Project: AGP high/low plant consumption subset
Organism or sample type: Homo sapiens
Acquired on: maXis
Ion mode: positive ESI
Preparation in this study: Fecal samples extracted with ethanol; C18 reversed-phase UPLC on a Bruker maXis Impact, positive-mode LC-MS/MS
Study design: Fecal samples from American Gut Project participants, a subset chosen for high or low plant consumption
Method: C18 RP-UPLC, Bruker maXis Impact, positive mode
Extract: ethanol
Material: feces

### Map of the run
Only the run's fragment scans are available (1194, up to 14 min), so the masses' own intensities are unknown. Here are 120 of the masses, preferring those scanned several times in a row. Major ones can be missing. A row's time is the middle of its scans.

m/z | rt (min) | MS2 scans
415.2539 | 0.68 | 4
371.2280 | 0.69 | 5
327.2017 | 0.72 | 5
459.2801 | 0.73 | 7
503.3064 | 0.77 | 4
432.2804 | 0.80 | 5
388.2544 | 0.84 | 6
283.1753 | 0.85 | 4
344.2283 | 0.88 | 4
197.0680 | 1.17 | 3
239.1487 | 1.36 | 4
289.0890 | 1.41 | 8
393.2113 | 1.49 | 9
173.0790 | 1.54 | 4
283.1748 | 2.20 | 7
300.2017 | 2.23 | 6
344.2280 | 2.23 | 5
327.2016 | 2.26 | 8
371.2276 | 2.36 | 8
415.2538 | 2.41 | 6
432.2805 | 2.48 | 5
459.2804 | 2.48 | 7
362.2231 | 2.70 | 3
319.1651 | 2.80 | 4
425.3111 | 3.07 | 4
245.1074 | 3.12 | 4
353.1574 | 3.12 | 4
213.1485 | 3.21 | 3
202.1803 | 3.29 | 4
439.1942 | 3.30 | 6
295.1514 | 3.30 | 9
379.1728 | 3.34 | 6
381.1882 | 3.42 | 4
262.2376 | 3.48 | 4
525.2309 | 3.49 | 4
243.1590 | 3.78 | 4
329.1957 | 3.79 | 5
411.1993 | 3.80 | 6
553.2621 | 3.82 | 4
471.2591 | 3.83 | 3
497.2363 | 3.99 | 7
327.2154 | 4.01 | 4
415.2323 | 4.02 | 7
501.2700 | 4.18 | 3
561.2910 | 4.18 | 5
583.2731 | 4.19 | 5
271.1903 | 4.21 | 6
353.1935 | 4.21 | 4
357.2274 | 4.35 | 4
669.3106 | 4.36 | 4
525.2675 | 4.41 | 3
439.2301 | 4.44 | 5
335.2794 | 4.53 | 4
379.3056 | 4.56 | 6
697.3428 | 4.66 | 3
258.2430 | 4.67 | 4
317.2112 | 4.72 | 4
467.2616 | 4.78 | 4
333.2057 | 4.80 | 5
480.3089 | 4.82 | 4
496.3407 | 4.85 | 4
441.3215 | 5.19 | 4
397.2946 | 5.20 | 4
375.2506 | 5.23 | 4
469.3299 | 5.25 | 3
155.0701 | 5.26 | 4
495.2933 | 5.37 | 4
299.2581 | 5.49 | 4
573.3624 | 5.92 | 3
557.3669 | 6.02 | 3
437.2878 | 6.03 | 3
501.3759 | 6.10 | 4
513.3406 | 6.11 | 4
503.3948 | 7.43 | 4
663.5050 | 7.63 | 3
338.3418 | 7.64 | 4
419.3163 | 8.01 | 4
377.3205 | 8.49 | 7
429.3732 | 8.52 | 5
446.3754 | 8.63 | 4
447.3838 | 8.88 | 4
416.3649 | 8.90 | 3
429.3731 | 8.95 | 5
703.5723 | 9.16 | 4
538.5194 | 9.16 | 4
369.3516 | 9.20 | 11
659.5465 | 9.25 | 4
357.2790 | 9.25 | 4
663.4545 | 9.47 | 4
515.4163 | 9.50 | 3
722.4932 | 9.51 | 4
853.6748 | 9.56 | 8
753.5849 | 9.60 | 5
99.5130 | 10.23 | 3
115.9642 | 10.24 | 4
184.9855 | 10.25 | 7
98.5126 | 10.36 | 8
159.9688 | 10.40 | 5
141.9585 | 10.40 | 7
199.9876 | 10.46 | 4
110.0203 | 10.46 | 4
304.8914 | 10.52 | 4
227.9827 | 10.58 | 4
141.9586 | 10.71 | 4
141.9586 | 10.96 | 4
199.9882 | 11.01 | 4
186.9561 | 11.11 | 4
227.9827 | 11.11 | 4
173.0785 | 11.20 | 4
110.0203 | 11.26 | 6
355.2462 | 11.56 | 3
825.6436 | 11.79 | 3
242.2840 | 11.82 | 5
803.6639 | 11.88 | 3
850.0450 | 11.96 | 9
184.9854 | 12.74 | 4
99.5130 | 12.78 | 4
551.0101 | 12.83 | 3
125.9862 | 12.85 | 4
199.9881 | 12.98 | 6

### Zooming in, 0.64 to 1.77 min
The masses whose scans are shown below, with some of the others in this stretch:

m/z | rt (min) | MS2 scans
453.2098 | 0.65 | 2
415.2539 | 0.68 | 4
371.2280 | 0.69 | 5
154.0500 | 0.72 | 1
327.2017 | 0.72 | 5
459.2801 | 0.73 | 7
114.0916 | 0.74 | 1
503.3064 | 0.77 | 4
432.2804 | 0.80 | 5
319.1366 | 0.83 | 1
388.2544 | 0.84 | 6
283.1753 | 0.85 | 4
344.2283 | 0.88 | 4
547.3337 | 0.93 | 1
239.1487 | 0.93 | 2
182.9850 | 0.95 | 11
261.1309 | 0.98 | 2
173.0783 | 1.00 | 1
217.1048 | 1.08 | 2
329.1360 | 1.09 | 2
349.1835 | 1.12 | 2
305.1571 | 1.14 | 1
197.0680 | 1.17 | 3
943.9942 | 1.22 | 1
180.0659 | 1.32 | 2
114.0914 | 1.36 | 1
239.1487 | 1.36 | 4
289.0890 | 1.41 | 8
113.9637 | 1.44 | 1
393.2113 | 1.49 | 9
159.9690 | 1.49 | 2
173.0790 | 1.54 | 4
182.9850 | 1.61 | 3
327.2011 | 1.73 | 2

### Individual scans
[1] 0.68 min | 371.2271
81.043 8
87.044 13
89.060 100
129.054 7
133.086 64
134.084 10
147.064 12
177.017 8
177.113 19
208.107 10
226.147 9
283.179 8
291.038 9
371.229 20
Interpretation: Best ion formula, uncertain: C16H35O9+.
Fragment ions: 87.044: C4H7O2+; 89.060: C4H9O2+; 129.054: C6H9O3+; 133.086: C6H13O3+; 177.113: C8H17O4+; 371.229: C16H35O9+ (precursor)

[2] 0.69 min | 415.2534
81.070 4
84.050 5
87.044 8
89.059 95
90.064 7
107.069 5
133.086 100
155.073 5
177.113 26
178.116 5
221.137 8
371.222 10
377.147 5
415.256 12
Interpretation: Likely Nonaethylene glycol, OCCOCCOCCOCCOCCOCCOCCOCCOCCO (C18H38O10, [M+H]+). This scan alone may not settle the call.
Fragment ions: 81.070: C6H9+; 87.044: C4H7O2+; 89.059: C4H9O2+ from *CCOCCO; 133.086: C6H13O3+ from *CCOCCOCCO; 177.113: C8H17O4+ from *CCOCCOCCOCCO; 415.256: C18H39O10+ (precursor)
Possible structures for C18H38O10 [M+H]+ (probability): 76% Nonaethylene glycol, OCCOCCOCCOCCOCCOCCOCCOCCOCCO; 4% COCOCOCCCOCOCCCOCOCCCOCCOCCO; 3% OCCOCCOCCOCCOCCOCC(O)CCC(CO)(CO)CO; 17% other

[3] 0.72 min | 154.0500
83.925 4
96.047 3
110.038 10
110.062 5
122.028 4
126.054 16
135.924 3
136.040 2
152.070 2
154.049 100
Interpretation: C7H8NO3+; most likely C7H7NO3 as [M+H]+. No structure assigned.

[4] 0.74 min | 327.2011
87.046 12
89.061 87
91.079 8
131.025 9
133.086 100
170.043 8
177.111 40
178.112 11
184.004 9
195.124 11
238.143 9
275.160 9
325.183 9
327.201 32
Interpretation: heptaethylene glycol, OCCOCCOCCOCCOCCOCCOCCO; C14H30O8, [M+H]+. No standard was run.

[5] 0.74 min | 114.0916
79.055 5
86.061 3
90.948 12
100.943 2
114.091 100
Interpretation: C6H12NO+; most likely C6H11NO as [M+H]+. No structure assigned.

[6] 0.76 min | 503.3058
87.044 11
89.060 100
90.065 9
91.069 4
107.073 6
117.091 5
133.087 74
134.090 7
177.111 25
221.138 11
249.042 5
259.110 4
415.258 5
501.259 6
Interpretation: Best ion formula, uncertain: C22H47O12+. This ion alone may not settle the call.
Fragment ions: 87.044: C4H7O2+; 89.060: C4H9O2+; 117.091: C6H13O2+; 133.087: C6H13O3+; 221.138: C10H21O5+

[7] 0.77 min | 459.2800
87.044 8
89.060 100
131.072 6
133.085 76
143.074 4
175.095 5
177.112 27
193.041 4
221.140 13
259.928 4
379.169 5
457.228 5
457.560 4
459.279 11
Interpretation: Likely decaethylene glycol, OCCOCCOCCOCCOCCOCCOCCOCCOCCOCCO (C20H42O11, [M+H]+). This scan alone may not settle the call.
Fragment ions: 87.044: C4H7O2+; 89.060: C4H9O2+ from *CCOCCO; 133.085: C6H13O3+ from *CCOCCOCCO; 177.112: C8H17O4+ from *CCOCCOCCOCCO; 459.279: C20H43O11+ (precursor)
Possible structures for C20H42O11 [M+H]+ (probability): 77% decaethylene glycol, OCCOCCOCCOCCOCCOCCOCCOCCOCCOCCO; 23% other

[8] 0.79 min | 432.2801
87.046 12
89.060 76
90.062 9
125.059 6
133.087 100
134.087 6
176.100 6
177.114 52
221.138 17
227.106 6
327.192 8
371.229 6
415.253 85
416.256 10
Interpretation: Best ion formula, uncertain: C18H42NO10+. This scan alone may not settle the call.
Fragment ions: 89.060: C4H9O2+; 125.059: C7H9O2+; 177.114: C11H15NO+•; 221.138: C10H21O5+; 371.229: C16H35O9+ (C2H7NO lost); 415.253: C18H39O10+ (NH3 lost)

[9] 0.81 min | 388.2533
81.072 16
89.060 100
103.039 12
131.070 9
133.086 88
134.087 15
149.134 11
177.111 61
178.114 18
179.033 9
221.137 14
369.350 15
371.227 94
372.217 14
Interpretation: Likely Octaethylene glycol, OCCOCCOCCOCCOCCOCCOCCOCCO (C16H34O9, [M+NH4]+).
Fragment ions: 89.060: C4H9O2+ from *CCOCCO; 103.039: C4H7O3+; 131.070: C6H11O3+; 133.086: C6H13O3+ from *CCOCCOCCO; 371.227: C16H35O9+ (NH3 lost)
Possible structures for C16H34O9 [M+NH4]+ (probability): 83% Octaethylene glycol, OCCOCCOCCOCCOCCOCCOCCOCCO; 17% other

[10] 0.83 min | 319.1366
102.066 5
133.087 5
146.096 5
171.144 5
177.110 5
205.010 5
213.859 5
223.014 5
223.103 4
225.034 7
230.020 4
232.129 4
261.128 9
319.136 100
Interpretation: Low-mass fragments fit 133.087 C6H13O3+, 102.066 C3H8N3O+. Often a marker: 133.087 (polyethylene glycol unit); isomers are possible. No formula scored well. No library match.

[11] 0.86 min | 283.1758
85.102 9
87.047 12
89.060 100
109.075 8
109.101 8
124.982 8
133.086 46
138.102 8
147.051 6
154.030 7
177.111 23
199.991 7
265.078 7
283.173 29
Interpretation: Tentatively Hexaethylene glycol, OCCOCCOCCOCCOCCOCCO (C12H26O7, [M+H]+).
Fragment ions: 85.102: C6H13+; 89.060: C4H9O2+; 109.101: C8H13+; 133.086: C6H13O3+; 283.173: C12H27O7+ (precursor)
Possible structures for C12H26O7 [M+H]+ (probability): 58% Hexaethylene glycol, OCCOCCOCCOCCOCCOCCO; 42% other

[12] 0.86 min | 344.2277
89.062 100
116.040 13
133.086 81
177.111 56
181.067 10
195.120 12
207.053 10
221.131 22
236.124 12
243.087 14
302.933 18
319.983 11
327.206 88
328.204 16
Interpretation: Best ion formula, uncertain: C14H34NO8+. Some main peaks are unassigned, so the spectrum may be mixed.

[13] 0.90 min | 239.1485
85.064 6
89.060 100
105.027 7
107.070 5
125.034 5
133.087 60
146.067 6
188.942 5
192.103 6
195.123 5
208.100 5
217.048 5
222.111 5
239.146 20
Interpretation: Tentatively pentaethylene glycol, OCCOCCOCCOCCOCCO (C10H22O6, [M+H]+). Likely class: Organooxygen compounds.
Fragment ions: 85.064: C5H9O+; 89.060: C4H9O2+; 107.070: C4H11O3+; 195.123: C8H19O5+ (C2H4O lost); 239.146: C10H23O6+ (precursor)
Possible structures for C10H22O6 [M+H]+ (probability): 52% pentaethylene glycol, OCCOCCOCCOCCOCCO; 4% 2-[2-[1-[2-(2-hydroxyethoxy)ethoxy]ethoxy]ethoxy]ethanol, CC(OCCOCCO)OCCOCCO; 44% other

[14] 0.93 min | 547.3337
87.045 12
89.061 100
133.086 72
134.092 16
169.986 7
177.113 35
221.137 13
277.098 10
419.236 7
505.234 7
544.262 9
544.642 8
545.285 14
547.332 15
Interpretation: Likely dodecaethylene glycol, OCCOCCOCCOCCOCCOCCOCCOCCOCCOCCOCCOCCO (C24H50O13, [M+H]+). Likely class: Organooxygen compounds.
Fragment ions: 89.061: C4H9O2+ from *CCOCCO; 133.086: C6H13O3+ from *CCOCCOCCO; 177.113: C8H17O4+ from *CCOCCOCCOCCO; 547.332: C24H51O13+ (precursor)
Possible structures for C24H50O13 [M+H]+ (probability): 82% dodecaethylene glycol, OCCOCCOCCOCCOCCOCCOCCOCCOCCOCCOCCOCCO; 7% OCCOCCOCCOCCOCCOCCCCOCCOCCOCCOCCOCCOO; 11% other

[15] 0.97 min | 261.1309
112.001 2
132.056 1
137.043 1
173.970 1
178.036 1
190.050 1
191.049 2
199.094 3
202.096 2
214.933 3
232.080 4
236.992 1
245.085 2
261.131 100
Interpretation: Best ion formula, uncertain: C10H22NaO6+. This ion alone may not settle the call.

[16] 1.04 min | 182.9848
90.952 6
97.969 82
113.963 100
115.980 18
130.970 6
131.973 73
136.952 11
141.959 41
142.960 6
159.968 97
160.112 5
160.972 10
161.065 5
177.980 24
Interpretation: Reads as inorganic or metal-containing ion.

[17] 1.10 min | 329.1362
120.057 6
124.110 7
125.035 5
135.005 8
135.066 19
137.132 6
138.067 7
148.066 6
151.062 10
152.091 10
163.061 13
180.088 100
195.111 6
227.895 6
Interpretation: Low-mass fragments fit 138.067 C6H8N3O+, 137.132 C10H17+. No formula scored well. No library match.

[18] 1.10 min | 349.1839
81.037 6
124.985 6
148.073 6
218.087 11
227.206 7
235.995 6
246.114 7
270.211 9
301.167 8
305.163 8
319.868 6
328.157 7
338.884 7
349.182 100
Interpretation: Best ion formula, uncertain: C14H30NaO8+. This ion alone may not settle the call.

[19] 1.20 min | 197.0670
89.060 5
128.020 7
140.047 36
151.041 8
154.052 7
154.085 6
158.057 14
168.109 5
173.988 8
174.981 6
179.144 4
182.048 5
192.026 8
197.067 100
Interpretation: C7H9N4O3+; most likely C7H8N4O3 as [M+H]+. No structure assigned.

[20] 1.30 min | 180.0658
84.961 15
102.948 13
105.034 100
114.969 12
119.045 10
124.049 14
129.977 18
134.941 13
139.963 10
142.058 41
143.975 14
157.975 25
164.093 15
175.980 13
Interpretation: Best ion formula, uncertain: C9H10NO3+. Some main peaks are unassigned, so the spectrum may be mixed.

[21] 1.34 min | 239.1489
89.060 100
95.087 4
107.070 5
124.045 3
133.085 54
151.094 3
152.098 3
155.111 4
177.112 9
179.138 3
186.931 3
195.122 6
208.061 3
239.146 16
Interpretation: [M+H]+ of C10H22O6; a weak lead is pentaethylene glycol, OCCOCCOCCOCCOCCO or something close to it.
Fragment ions: 89.060: C4H9O2+; 95.087: C7H11+; 107.070: C4H11O3+; 177.112: C8H17O4+ (C2H6O2 lost)
Possible structures for C10H22O6 [M+H]+ (probability): 45% pentaethylene glycol, OCCOCCOCCOCCOCCO; 55% other

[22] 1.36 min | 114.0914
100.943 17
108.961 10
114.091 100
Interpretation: Best ion formula, uncertain: C6H12NO+. This scan alone may not settle the call.

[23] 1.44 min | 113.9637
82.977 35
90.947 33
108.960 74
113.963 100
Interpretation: Likely iron adduct ion: FeC2H4NO+. This scan alone may not settle the call.

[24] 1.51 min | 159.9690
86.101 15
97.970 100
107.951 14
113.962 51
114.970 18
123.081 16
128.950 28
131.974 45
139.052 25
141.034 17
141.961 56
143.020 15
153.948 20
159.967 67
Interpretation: Reads as inorganic or metal-containing ion.

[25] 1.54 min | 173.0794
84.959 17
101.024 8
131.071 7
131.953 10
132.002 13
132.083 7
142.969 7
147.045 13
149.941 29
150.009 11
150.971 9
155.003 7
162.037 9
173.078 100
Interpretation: Low-mass fragments fit 131.071 C6H11O3+. No formula scored well. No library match.

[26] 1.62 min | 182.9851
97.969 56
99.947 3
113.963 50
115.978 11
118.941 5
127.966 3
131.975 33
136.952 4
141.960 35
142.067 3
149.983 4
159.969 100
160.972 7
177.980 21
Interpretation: Reads as inorganic or metal-containing ion.

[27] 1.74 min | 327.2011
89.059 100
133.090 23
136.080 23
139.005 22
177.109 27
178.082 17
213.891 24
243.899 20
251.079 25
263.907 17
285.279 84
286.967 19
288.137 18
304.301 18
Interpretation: Best ion formula, uncertain: C14H31O8+. Some main peaks are unassigned, so the spectrum may be mixed.

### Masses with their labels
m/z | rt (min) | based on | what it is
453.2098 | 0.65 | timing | probably [M+K]+ of the molecule that gives 415.2539 (likely Nonaethylene glycol), usually a lab contaminant
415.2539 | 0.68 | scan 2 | likely Nonaethylene glycol, C18H38O10 [M+H]+, usually a lab contaminant
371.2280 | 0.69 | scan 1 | tentatively C16H35O9+, in a PEG-type series, so probably a contaminant
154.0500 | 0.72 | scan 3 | probably C7H7NO3 [M+H]+
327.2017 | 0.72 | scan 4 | likely heptaethylene glycol, C14H30O8 [M+H]+, usually a lab contaminant
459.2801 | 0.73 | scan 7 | likely decaethylene glycol, C20H42O11 [M+H]+, usually a lab contaminant
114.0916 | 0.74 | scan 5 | probably C6H11NO [M+H]+
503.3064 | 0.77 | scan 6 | tentatively C22H47O12+, in a PEG-type series, so probably a contaminant
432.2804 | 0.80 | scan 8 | tentatively C18H42NO10+
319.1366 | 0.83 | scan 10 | unassigned
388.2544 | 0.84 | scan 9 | likely Octaethylene glycol, C16H34O9 [M+NH4]+, usually a lab contaminant
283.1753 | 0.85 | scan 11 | tentatively Hexaethylene glycol, C12H26O7 [M+H]+, usually a lab contaminant
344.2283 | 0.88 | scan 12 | tentatively C14H34NO8+ (the spectrum may be mixed)
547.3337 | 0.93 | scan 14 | likely dodecaethylene glycol, C24H50O13 [M+H]+, usually a lab contaminant
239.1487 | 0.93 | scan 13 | tentatively pentaethylene glycol, C10H22O6 [M+H]+, usually a lab contaminant
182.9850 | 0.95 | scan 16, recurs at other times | probably an inorganic or metal-containing ion (perhaps background, or a peak's tail)
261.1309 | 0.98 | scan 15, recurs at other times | tentatively C10H22NaO6+ (perhaps background, or a peak's tail)
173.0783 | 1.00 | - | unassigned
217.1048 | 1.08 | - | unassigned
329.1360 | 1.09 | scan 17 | unassigned
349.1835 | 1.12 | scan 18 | tentatively C14H30NaO8+
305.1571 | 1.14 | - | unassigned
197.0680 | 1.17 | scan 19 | probably C7H8N4O3 [M+H]+
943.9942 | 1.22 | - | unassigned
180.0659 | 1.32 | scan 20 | tentatively C9H10NO3+ (the spectrum may be mixed)
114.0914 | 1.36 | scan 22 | tentatively C6H12NO+
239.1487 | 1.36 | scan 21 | tentatively pentaethylene glycol or an isomer, C10H22O6 [M+H]+, usually a lab contaminant
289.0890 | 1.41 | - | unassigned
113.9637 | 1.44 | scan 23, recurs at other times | probably an iron adduct ion (perhaps background, or a peak's tail)
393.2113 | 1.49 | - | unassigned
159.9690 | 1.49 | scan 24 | probably an inorganic or metal-containing ion
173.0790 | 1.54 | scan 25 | unassigned
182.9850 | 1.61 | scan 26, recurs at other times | probably an inorganic or metal-containing ion (perhaps background, or a peak's tail)
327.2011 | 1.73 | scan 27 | tentatively C14H31O8+ (the spectrum may be mixed)

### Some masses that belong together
- At 0.68 min, 2 masses probably come from one molecule, likely Nonaethylene glycol (C18H38O10), usually a lab contaminant: 415.2539 [M+H]+ and 453.2098 [M+K]+.